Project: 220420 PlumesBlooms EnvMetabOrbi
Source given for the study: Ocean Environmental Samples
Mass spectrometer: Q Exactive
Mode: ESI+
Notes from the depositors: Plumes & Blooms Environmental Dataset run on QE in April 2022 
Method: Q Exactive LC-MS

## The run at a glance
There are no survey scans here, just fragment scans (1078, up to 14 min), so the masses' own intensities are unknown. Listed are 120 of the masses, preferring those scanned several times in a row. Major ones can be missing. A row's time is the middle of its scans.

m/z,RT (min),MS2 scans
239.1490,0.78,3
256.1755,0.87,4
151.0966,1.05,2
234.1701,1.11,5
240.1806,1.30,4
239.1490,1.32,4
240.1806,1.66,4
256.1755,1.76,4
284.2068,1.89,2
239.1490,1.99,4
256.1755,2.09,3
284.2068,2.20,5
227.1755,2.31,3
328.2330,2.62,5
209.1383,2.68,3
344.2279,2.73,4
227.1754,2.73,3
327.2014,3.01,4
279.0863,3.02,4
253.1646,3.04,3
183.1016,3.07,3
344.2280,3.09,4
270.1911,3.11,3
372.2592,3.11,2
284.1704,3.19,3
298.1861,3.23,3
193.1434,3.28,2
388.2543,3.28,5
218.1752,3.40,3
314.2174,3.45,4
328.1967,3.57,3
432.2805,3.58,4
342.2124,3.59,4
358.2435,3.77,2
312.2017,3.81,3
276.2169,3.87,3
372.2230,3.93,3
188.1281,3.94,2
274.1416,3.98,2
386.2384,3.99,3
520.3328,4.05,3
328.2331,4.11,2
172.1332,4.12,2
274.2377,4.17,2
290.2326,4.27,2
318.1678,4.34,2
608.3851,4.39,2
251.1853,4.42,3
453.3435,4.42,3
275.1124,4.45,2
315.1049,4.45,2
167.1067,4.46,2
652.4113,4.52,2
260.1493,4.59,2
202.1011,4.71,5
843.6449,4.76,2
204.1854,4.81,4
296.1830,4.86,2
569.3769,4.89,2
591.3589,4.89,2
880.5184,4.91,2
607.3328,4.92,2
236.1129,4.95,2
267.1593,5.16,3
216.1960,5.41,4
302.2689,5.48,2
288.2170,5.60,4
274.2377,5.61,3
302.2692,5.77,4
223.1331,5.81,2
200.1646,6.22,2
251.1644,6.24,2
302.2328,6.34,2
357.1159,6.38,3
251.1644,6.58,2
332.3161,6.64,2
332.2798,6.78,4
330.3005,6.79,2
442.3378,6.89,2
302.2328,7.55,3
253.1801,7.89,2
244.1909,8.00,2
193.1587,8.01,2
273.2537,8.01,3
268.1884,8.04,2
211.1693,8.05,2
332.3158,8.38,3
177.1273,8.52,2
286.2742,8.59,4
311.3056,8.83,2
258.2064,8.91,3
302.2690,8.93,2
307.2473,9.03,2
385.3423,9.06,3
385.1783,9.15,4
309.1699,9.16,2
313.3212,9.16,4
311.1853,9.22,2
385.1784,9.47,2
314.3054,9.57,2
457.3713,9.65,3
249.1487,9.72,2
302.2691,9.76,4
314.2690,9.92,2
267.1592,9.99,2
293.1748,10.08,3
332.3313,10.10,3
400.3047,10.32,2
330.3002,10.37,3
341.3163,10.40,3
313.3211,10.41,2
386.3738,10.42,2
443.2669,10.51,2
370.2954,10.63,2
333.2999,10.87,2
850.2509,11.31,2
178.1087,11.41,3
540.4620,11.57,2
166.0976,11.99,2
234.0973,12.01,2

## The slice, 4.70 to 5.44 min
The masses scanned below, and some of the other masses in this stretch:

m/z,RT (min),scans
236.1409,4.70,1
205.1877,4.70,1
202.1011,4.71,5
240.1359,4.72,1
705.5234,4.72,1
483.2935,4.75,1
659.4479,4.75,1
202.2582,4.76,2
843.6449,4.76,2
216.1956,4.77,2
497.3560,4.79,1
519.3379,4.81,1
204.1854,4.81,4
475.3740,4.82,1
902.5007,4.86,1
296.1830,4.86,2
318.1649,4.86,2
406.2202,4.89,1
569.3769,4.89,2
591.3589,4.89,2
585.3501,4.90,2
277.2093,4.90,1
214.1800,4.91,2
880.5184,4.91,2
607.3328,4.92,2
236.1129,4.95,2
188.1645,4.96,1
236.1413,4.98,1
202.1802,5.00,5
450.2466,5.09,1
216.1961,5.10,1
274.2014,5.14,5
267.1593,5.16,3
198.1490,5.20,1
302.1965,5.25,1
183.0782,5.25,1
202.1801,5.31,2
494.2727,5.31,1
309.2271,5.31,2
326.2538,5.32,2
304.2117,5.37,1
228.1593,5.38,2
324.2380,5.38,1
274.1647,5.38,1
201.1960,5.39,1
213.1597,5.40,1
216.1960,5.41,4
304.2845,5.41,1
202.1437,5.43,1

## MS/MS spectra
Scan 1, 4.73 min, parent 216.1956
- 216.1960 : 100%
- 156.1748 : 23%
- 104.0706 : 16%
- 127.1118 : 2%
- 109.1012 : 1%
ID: C12H26NO2+; most likely C12H25NO2 as [M+H]+. No structure assigned. (p = 0.92). Class: Carboxylic acids and derivatives.
Peak formulas, by exact mass: m/z 216.1960 C12H26NO2+ (precursor) | m/z 156.1748 C10H22N+ loss of C2H4O2 | m/z 127.1118 C8H15O+ loss of C4H11NO | m/z 104.0706 C4H10NO2+

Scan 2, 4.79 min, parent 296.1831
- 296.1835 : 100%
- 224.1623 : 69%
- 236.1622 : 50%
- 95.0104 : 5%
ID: C14H27NNaO4+; most likely C14H27NO4 as [M+Na]+. No structure assigned. This ion alone may not settle the call. (p = 0.92).
Peak formulas, by exact mass: m/z 296.1835 C14H27NNaO4+ (precursor) | m/z 236.1622 C12H23NNaO2+ loss of C2H4O2 | m/z 224.1623 C11H23NNaO2+ loss of C3H4O2 | m/z 95.0104 C3H4NaO2+

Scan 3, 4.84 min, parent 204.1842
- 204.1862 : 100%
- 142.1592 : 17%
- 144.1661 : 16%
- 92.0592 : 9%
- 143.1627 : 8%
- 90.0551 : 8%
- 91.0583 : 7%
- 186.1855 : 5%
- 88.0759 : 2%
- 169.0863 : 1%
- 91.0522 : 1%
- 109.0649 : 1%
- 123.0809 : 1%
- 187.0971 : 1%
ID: Fragments with one fitting formula: 142.1592 C9H20N+.

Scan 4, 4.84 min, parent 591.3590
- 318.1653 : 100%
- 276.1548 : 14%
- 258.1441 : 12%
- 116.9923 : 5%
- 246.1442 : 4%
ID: Candidate ion formulas, none certain: C29H56N2O6PS+, score 0.08.

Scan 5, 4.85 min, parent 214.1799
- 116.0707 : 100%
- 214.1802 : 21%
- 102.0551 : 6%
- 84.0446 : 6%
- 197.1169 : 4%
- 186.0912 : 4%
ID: Tentatively 1-heptan-2-ylpyrrolidine-2-carboxylic acid, CCCCCC(C)N1CCCC1C(=O)O (C12H23NO2, [M+H]+). (p = 0.57).
Peak formulas, by exact mass: m/z 214.1802 C12H24NO2+ (precursor) | m/z 116.0707 C5H10NO2+ loss of C7H14 | m/z 102.0551 C4H8NO2+ | m/z 84.0446 C4H6NO+
Chance of each structure for C12H23NO2 [M+H]+: 57% 1-heptan-2-ylpyrrolidine-2-carboxylic acid, CCCCCC(C)N1CCCC1C(=O)O | 43% not listed

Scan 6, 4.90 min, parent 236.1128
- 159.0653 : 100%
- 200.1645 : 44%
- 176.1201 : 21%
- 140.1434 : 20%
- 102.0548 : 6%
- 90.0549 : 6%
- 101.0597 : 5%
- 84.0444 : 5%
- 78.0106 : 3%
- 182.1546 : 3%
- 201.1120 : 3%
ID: [M+NH4]+ of C9H14O6; a weak lead is triacetin, CC(=O)OCC(COC(C)=O)OC(C)=O or something close to it. (p = 0.63).
Peak formulas, by exact mass: m/z 159.0653 C7H11O4+ loss of C2H7NO2 | m/z 101.0597 C5H9O2+
Chance of each structure for C9H14O6 [M+NH4]+: 43% triacetin, CC(=O)OCC(COC(C)=O)OC(C)=O | 3% dimethyl 3-acetyloxypentanedioate, COC(=O)CC(CC(=O)OC)OC(C)=O | 54% not listed

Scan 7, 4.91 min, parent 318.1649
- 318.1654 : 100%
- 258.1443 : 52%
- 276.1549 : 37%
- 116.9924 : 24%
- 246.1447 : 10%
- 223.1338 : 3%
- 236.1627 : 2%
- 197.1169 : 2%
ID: Comes out with scan 2, and together they fit one molecule, C14H27NO4, as [M+Na]+ there and [M+2Na-H]+ here. Going by this scan only: Candidate ion formulas, none certain: C15H29NO2PS+, score 0.24. Losses from the precursor: C2H2O to 276.1549, C2H4O2 to 258.1443.

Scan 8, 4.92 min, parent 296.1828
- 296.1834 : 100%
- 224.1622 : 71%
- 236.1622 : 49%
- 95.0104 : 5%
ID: C14H27NNaO4+; most likely C14H27NO4 as [M+Na]+. No structure assigned. (p = 0.88). Class: Carboxylic acids and derivatives. This ion alone may not settle the call.
Peak formulas, by exact mass: m/z 296.1834 C14H27NNaO4+ (precursor) | m/z 236.1622 C12H23NNaO2+ loss of C2H4O2 | m/z 224.1622 C11H23NNaO2+ loss of C3H4O2 | m/z 95.0104 C3H4NaO2+

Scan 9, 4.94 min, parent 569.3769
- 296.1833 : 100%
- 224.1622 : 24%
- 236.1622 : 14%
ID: Elutes with scan 2, and together they fit one molecule, C14H27NO4, as [M+Na]+ there and [2M+Na]+ here. The ion is then C28H54N2NaO8+.
Peak formulas, by exact mass: m/z 296.1833 C14H27NNaO4+ | m/z 236.1622 C12H23NNaO2+ | m/z 224.1622 C11H23NNaO2+

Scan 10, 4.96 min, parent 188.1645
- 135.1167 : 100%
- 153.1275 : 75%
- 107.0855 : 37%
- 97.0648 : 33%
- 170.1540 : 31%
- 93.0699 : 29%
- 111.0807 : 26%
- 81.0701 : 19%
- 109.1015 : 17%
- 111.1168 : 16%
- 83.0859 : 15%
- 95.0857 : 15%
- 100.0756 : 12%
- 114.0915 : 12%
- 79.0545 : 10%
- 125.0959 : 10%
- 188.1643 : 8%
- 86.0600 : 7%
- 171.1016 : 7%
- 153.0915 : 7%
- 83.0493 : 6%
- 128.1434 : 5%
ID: Composition C10H22NO2+; not identified further. (p = 1.00).
Peak formulas, by exact mass: m/z 188.1643 C10H22NO2+ (precursor) | m/z 170.1540 C10H20NO+ loss of H2O | m/z 153.1275 C10H17O+ loss of H2O + NH3 | m/z 135.1167 C10H15+ loss of 2 H2O + NH3 | m/z 128.1434 C8H18N+ loss of C2H4O2 | m/z 125.0959 C8H13O+ | m/z 114.0915 C6H12NO+ loss of C4H10O | m/z 111.1168 C8H15+ loss of C2H7NO2 | m/z 111.0807 C7H11O+ | m/z 109.1015 C8H13+ | m/z 107.0855 C8H11+ | m/z 100.0756 C5H10NO+ loss of C5H12O | m/z 97.0648 C6H9O+ | m/z 95.0857 C7H11+ | m/z 93.0699 C7H9+ | m/z 86.0600 C4H8NO+ | m/z 83.0859 C6H11+ | m/z 83.0493 C5H7O+ | m/z 81.0701 C6H9+ | m/z 79.0545 C6H7+

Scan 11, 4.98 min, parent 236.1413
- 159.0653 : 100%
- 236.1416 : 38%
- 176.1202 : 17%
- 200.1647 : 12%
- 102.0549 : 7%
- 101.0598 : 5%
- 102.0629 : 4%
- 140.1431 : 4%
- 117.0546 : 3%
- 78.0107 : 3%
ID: Ion formula probably C11H23ClNO2+. This spectrum alone may not be enough to confirm it. Some main peaks are unassigned, so the spectrum may be mixed.

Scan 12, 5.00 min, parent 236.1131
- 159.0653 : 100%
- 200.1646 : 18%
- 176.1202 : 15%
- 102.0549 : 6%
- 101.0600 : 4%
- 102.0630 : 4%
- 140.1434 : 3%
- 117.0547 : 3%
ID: [M+NH4]+ of C9H14O6; a weak lead is triacetin, CC(=O)OCC(COC(C)=O)OC(C)=O or something close to it. (p = 0.65).
Peak formulas, by exact mass: m/z 159.0653 C7H11O4+ loss of C2H7NO2 | m/z 101.0600 C5H9O2+
Chance of each structure for C9H14O6 [M+NH4]+: 43% triacetin, CC(=O)OCC(COC(C)=O)OC(C)=O | 57% not listed

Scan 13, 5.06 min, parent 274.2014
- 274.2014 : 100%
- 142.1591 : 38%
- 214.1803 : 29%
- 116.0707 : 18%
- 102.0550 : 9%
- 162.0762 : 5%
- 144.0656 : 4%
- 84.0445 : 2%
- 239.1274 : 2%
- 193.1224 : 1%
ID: C14H28NO4+; most likely C14H27NO4 as [M+H]+. No structure assigned. (p = 0.87).
Peak formulas, by exact mass: m/z 274.2014 C14H28NO4+ (precursor) | m/z 214.1803 C12H24NO2+ loss of C2H4O2 | m/z 162.0762 C6H12NO4+ | m/z 144.0656 C6H10NO3+ | m/z 142.1591 C9H20N+ | m/z 116.0707 C5H10NO2+ | m/z 102.0550 C4H8NO2+ | m/z 84.0445 C4H6NO+
Chance of each structure for C14H27NO4 [M+H]+: 14% 3-[2-carboxyethyl(octyl)amino]propanoic acid, CCCCCCCCN(CCC(=O)O)CCC(=O)O | 86% not listed

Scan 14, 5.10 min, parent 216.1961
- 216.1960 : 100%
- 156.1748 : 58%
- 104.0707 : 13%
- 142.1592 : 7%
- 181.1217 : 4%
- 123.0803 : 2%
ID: C12H26NO2+; most likely C12H25NO2 as [M+H]+. No structure assigned. (p = 0.73).
Peak formulas, by exact mass: m/z 216.1960 C12H26NO2+ (precursor) | m/z 156.1748 C10H22N+ loss of C2H4O2 | m/z 142.1592 C9H20N+ loss of C3H6O2 | m/z 104.0707 C4H10NO2+

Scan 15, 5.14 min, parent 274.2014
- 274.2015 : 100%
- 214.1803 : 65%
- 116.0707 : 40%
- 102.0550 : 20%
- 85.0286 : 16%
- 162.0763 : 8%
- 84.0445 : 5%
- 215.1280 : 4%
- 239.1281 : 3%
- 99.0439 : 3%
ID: C14H28NO4+; most likely C14H27NO4 as [M+H]+. No structure assigned. (p = 0.96). Class: Carboxylic acids and derivatives.
Peak formulas, by exact mass: m/z 274.2015 C14H28NO4+ (precursor) | m/z 215.1280 C11H19O4+ loss of C3H9N | m/z 214.1803 C12H24NO2+ loss of C2H4O2 | m/z 162.0763 C6H12NO4+ | m/z 116.0707 C5H10NO2+ | m/z 102.0550 C4H8NO2+ | m/z 85.0286 C4H5O2+ | m/z 84.0445 C4H6NO+
Chance of each structure for C14H27NO4 [M+H]+: 36% 3-[2-carboxyethyl(octyl)amino]propanoic acid, CCCCCCCCN(CCC(=O)O)CCC(=O)O | 18% 3-[2-carboxyethyl(2-ethylhexyl)amino]propanoic acid, CCCCC(CC)CN(CCC(=O)O)CCC(=O)O | 46% not listed

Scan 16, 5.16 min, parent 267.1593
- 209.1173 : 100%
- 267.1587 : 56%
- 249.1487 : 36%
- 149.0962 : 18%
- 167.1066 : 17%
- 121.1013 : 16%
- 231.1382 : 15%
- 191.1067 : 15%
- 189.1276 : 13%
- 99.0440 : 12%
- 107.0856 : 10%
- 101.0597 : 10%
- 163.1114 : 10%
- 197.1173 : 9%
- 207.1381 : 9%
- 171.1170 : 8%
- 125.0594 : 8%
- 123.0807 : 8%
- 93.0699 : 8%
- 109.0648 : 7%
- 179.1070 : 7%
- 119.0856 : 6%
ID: Composition C15H23O4+; not identified further. (p = 1.00).
Peak formulas, by exact mass: m/z 267.1587 C15H23O4+ (precursor) | m/z 249.1487 C15H21O3+ loss of H2O | m/z 231.1382 C15H19O2+ loss of 2 H2O | m/z 209.1173 C12H17O3+ loss of C3H6O | m/z 207.1381 C13H19O2+ loss of C2H4O2 | m/z 197.1173 C11H17O3+ loss of C4H6O | m/z 191.1067 C12H15O2+ loss of C3H8O2 | m/z 189.1276 C13H17O+ loss of C2H6O3 | m/z 179.1070 C11H15O2+ loss of C4H8O2 | m/z 171.1170 C13H15+ | m/z 167.1066 C10H15O2+ | m/z 163.1114 C11H15O+ | m/z 149.0962 C10H13O+ | m/z 125.0594 C7H9O2+ | m/z 123.0807 C8H11O+ | m/z 121.1013 C9H13+ | m/z 119.0856 C9H11+ | m/z 109.0648 C7H9O+ | m/z 107.0856 C8H11+ | m/z 101.0597 C5H9O2+ | m/z 99.0440 C5H7O2+ | m/z 93.0699 C7H9+

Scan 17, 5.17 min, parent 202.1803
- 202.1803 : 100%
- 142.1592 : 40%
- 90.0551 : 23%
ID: C11H24NO2+; most likely C11H23NO2 as [M+H]+. No structure assigned. (p = 0.97). Class: Carboxylic acids and derivatives.
Peak formulas, by exact mass: m/z 202.1803 C11H24NO2+ (precursor) | m/z 142.1592 C9H20N+ loss of C2H4O2 | m/z 90.0551 C3H8NO2+

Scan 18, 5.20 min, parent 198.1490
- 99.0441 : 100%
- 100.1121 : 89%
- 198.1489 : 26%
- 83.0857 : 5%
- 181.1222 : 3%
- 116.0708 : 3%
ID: Composition C11H20NO2+; not identified further. (p = 1.00).
Peak formulas, by exact mass: m/z 198.1489 C11H20NO2+ (precursor) | m/z 100.1121 C6H14N+ loss of C5H6O2 | m/z 99.0441 C5H7O2+ loss of C6H13N | m/z 83.0857 C6H11+

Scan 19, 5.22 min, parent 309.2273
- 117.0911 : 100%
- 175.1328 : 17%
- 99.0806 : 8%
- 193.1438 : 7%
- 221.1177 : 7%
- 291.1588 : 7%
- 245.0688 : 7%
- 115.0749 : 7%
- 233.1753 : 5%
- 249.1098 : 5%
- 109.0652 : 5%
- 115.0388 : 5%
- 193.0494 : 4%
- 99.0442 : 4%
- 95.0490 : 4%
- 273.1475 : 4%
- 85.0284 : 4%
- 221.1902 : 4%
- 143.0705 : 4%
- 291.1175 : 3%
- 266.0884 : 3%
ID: C15H33O6+; most likely C15H32O6 as [M+H]+. No structure assigned. (p = 0.95). Class: Organooxygen compounds.
Peak formulas, by exact mass: m/z 233.1753 C12H25O4+ loss of C3H8O2 | m/z 193.1438 C9H21O4+ | m/z 175.1328 C9H19O3+ | m/z 117.0911 C6H13O2+ | m/z 115.0749 C6H11O2+ | m/z 115.0388 C5H7O3+ | m/z 109.0652 C7H9O+ | m/z 99.0806 C6H11O+ | m/z 99.0442 C5H7O2+ | m/z 95.0490 C6H7O+
Chance of each structure for C15H32O6 [M+H]+: 19% PPG (5), CC(O)COC(C)COC(C)COC(C)COC(C)CO | 10% OCCCOCCCOCCCOCCCOCCCO | 8% CC(O)COCC(C)OC(C)COCC(C)OC(C)CO | 5% CC(O)COC(C)COCC(C)OCC(C)OCC(C)O | 3% CC(O)COCC(C)OCC(C)OCC(C)OCC(C)O (in silico) | 55% not listed

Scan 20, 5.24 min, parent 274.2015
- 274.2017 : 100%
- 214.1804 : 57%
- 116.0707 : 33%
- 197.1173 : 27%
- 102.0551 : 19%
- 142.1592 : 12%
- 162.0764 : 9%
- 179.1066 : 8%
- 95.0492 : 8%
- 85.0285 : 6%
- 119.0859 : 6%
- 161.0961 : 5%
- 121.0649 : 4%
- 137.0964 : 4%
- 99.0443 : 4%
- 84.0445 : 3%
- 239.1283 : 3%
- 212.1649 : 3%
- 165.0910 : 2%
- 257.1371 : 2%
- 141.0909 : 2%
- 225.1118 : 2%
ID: C14H28NO4+; most likely C14H27NO4 as [M+H]+. No structure assigned. (p = 0.89).
Peak formulas, by exact mass: m/z 274.2017 C14H28NO4+ (precursor) | m/z 214.1804 C12H24NO2+ loss of C2H4O2 | m/z 212.1649 C12H22NO2+ loss of C2H6O2 | m/z 197.1173 C11H17O3+ | m/z 179.1066 C11H15O2+ | m/z 162.0764 C6H12NO4+ | m/z 161.0961 C11H13O+ | m/z 142.1592 C9H20N+ | m/z 137.0964 C9H13O+ | m/z 121.0649 C8H9O+ | m/z 119.0859 C9H11+ | m/z 116.0707 C5H10NO2+ | m/z 102.0551 C4H8NO2+ | m/z 99.0443 C5H7O2+ | m/z 95.0492 C6H7O+ | m/z 85.0285 C4H5O2+ | m/z 84.0445 C4H6NO+
Chance of each structure for C14H27NO4 [M+H]+: 13% CCCCCC(CC)NC(C(=O)O)C(C)OC(C)=O | 8% 3-[2-carboxyethyl(octyl)amino]propanoic acid, CCCCCCCCN(CCC(=O)O)CCC(=O)O | 6% CCCCCC(CC)NC(CCCC(=O)O)C(=O)O | 4% 3-[2-carboxyethyl(2-ethylhexyl)amino]propanoic acid, CCCCC(CC)CN(CCC(=O)O)CCC(=O)O | 69% not listed

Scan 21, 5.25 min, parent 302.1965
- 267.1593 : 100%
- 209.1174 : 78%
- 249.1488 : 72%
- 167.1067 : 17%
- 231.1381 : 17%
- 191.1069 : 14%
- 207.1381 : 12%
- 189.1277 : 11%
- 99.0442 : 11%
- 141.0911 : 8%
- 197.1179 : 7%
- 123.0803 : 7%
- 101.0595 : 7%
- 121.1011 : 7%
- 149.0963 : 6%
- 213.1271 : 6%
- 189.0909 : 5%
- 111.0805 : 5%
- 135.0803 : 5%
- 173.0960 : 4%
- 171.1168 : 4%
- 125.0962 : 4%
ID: Composition C15H28NO5+; not identified further. (p = 1.00).
Peak formulas, by exact mass: m/z 267.1593 C15H23O4+ loss of H2O + NH3 | m/z 249.1488 C15H21O3+ loss of 2 H2O + NH3 | m/z 231.1381 C15H19O2+ | m/z 213.1271 C15H17O+ | m/z 209.1174 C12H17O3+ | m/z 207.1381 C13H19O2+ | m/z 197.1179 C11H17O3+ | m/z 191.1069 C12H15O2+ | m/z 189.1277 C13H17O+ | m/z 189.0909 C12H13O2+ | m/z 173.0960 C12H13O+ | m/z 171.1168 C13H15+ | m/z 167.1067 C10H15O2+ | m/z 149.0963 C10H13O+ | m/z 141.0911 C8H13O2+ | m/z 135.0803 C9H11O+ | m/z 125.0962 C8H13O+ | m/z 123.0803 C8H11O+ | m/z 121.1011 C9H13+ | m/z 111.0805 C7H11O+ | m/z 101.0595 C5H9O2+ | m/z 99.0442 C5H7O2+

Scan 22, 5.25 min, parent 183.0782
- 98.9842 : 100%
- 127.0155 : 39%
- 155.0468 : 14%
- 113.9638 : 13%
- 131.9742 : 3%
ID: Best structure, with high confidence: Triethyl phosphate, CCOP(=O)(OCC)OCC (C6H15O4P, [M+H]+). (p = 0.97). Class: Organic phosphoric acids and derivatives.
Peak formulas, by exact mass: m/z 155.0468 C4H12O4P+ loss of C2H4 | m/z 127.0155 C2H8O4P+ loss of C4H8 | m/z 98.9842 H4O4P+ loss of C6H12
Chance of each structure for C6H15O4P [M+H]+: 97% Triethyl phosphate, CCOP(=O)(OCC)OCC | 3% not listed

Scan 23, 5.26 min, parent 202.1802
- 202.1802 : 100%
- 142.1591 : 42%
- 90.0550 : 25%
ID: C11H24NO2+; most likely C11H23NO2 as [M+H]+. No structure assigned. (p = 0.97). Class: Carboxylic acids and derivatives.
Peak formulas, by exact mass: m/z 202.1802 C11H24NO2+ (precursor) | m/z 142.1591 C9H20N+ loss of C2H4O2 | m/z 90.0550 C3H8NO2+

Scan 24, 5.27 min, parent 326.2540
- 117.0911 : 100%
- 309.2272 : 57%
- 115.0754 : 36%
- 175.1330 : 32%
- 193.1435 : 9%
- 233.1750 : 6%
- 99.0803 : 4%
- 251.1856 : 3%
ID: Elutes with scan 19, and together they fit one molecule, C15H32O6, as [M+H]+ there and [M+NH4]+ here. [M+NH4]+ of C15H32O6; a weak lead is PPG (5), CC(O)COC(C)COC(C)COC(C)COC(C)CO or something close to it. (p = 0.57). Class: Organooxygen compounds.
Peak formulas, by exact mass: m/z 309.2272 C15H33O6+ loss of NH3 | m/z 233.1750 C12H25O4+ | m/z 193.1435 C9H21O4+ | m/z 175.1330 C9H19O3+ | m/z 117.0911 C6H13O2+ | m/z 115.0754 C6H11O2+ | m/z 99.0803 C6H11O+
Chance of each structure for C15H32O6 [M+NH4]+: 33% PPG (5), CC(O)COC(C)COC(C)COC(C)COC(C)CO | 22% OCCCOCCCOCCCOCCCOCCCO | 6% CC(O)COCC(C)OCC(C)OCC(C)OCC(C)O (in silico) | 4% CC(O)COC(C)COCC(C)OCC(C)OCC(C)O | 3% CC(O)COCC(C)OC(C)COCC(C)OC(C)CO | 32% not listed

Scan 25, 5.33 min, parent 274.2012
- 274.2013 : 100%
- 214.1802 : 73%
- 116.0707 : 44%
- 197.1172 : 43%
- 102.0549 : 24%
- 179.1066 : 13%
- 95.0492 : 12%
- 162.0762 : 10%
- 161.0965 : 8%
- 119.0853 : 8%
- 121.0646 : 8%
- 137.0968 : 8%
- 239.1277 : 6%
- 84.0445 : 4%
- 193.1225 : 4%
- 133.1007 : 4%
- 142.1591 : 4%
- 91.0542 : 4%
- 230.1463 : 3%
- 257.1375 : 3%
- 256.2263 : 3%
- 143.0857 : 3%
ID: C14H28NO4+; most likely C14H27NO4 as [M+H]+. No structure assigned. (p = 0.89).
Peak formulas, by exact mass: m/z 274.2013 C14H28NO4+ (precursor) | m/z 214.1802 C12H24NO2+ loss of C2H4O2 | m/z 197.1172 C11H17O3+ | m/z 193.1225 C12H17O2+ | m/z 179.1066 C11H15O2+ | m/z 162.0762 C6H12NO4+ | m/z 161.0965 C11H13O+ | m/z 142.1591 C9H20N+ | m/z 137.0968 C9H13O+ | m/z 133.1007 C10H13+ | m/z 121.0646 C8H9O+ | m/z 119.0853 C9H11+ | m/z 116.0707 C5H10NO2+ | m/z 102.0549 C4H8NO2+ | m/z 95.0492 C6H7O+ | m/z 91.0542 C7H7+ | m/z 84.0445 C4H6NO+
Chance of each structure for C14H27NO4 [M+H]+: 13% CCCCCC(CC)NC(C(=O)O)C(C)OC(C)=O | 8% 3-[2-carboxyethyl(octyl)amino]propanoic acid, CCCCCCCCN(CCC(=O)O)CCC(=O)O | 6% CCCCCC(CC)NC(CCCC(=O)O)C(=O)O | 4% 3-[2-carboxyethyl(2-ethylhexyl)amino]propanoic acid, CCCCC(CC)CN(CCC(=O)O)CCC(=O)O | 69% not listed

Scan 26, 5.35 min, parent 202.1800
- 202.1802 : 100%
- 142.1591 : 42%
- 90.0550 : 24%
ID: C11H24NO2+; most likely C11H23NO2 as [M+H]+. No structure assigned. (p = 0.97). Class: Carboxylic acids and derivatives.
Peak formulas, by exact mass: m/z 202.1802 C11H24NO2+ (precursor) | m/z 142.1591 C9H20N+ loss of C2H4O2 | m/z 90.0550 C3H8NO2+

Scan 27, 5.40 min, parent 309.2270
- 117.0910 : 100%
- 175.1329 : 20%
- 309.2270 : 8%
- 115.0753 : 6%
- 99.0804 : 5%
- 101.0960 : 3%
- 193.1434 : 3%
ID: Comes out with scan 24, and together they fit one molecule, C15H32O6, as [M+NH4]+ there and [M+H]+ here. The ion is then C15H33O6+.
Peak formulas, by exact mass: m/z 309.2270 C15H33O6+ (precursor) | m/z 175.1329 C9H19O3+ | m/z 117.0910 C6H13O2+ | m/z 115.0753 C6H11O2+ | m/z 99.0804 C6H11O+

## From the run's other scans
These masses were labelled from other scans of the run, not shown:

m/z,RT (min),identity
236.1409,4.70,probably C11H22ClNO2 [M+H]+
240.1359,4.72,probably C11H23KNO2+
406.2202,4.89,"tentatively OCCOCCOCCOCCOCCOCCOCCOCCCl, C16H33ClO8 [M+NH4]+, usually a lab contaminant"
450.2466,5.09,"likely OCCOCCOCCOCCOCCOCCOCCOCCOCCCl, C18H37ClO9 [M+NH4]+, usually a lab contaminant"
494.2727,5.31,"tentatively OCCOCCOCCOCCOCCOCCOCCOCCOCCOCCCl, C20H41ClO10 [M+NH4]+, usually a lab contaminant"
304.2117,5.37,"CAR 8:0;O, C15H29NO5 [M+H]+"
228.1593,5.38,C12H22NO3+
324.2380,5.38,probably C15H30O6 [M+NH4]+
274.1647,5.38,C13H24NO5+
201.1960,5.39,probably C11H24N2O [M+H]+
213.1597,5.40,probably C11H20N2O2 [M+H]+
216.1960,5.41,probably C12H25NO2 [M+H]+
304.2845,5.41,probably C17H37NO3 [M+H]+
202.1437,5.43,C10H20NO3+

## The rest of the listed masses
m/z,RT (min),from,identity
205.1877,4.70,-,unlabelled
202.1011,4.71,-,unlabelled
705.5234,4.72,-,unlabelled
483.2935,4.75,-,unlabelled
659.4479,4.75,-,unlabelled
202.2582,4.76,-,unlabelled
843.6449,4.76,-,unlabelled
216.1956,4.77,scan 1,probably C12H25NO2 [M+H]+
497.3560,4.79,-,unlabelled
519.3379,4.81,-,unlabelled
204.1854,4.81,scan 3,unlabelled
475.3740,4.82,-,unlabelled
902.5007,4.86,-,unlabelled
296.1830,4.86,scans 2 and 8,probably C14H27NO4 [M+Na]+
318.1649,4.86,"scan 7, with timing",probably [M+2Na-H]+ of the molecule that gives 296.1830 (C14H27NO4)
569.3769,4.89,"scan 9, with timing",probably [2M+Na]+ of the molecule that gives 296.1830 (C14H27NO4)
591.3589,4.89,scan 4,unlabelled
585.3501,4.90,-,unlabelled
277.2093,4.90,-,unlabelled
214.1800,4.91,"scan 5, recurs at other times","tentatively 1-heptan-2-ylpyrrolidine-2-carboxylic acid, C12H23NO2 [M+H]+ (perhaps background, or a peak's tail)"
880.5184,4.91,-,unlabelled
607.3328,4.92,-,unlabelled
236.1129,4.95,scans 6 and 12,"tentatively triacetin or an isomer, C9H14O6 [M+NH4]+"
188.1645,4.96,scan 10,C10H22NO2+
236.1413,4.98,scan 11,tentatively C11H23ClNO2+ (the spectrum may be mixed)
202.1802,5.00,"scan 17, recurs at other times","probably C11H23NO2 [M+H]+ (perhaps background, or a peak's tail)"
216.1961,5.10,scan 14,probably C12H25NO2 [M+H]+
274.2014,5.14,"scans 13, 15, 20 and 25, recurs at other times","probably C14H27NO4 [M+H]+ (perhaps background, or a peak's tail)"
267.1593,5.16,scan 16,C15H23O4+
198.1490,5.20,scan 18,C11H20NO2+
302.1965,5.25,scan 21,C15H28NO5+
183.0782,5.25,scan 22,"Triethyl phosphate, C6H15O4P [M+H]+, usually a lab contaminant"
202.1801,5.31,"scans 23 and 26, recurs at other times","probably C11H23NO2 [M+H]+ (perhaps background, or a peak's tail)"
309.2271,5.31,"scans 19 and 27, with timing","probably [M+H]+ of the molecule that gives 326.2538 (tentatively PPG (5) or an isomer), usually a lab contaminant"
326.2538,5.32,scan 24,"tentatively PPG (5) or an isomer, C15H32O6 [M+NH4]+, usually a lab contaminant"

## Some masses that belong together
- At 4.86 min, 3 masses probably come from one molecule, C14H27NO4: 296.1830 [M+Na]+, 318.1649 [M+2Na-H]+ and 569.3769 [2M+Na]+.
- At 5.32 min, 2 masses probably come from one molecule, tentatively PPG (5) or an isomer (C15H32O6), usually a lab contaminant: 326.2538 [M+NH4]+ and 309.2271 [M+H]+.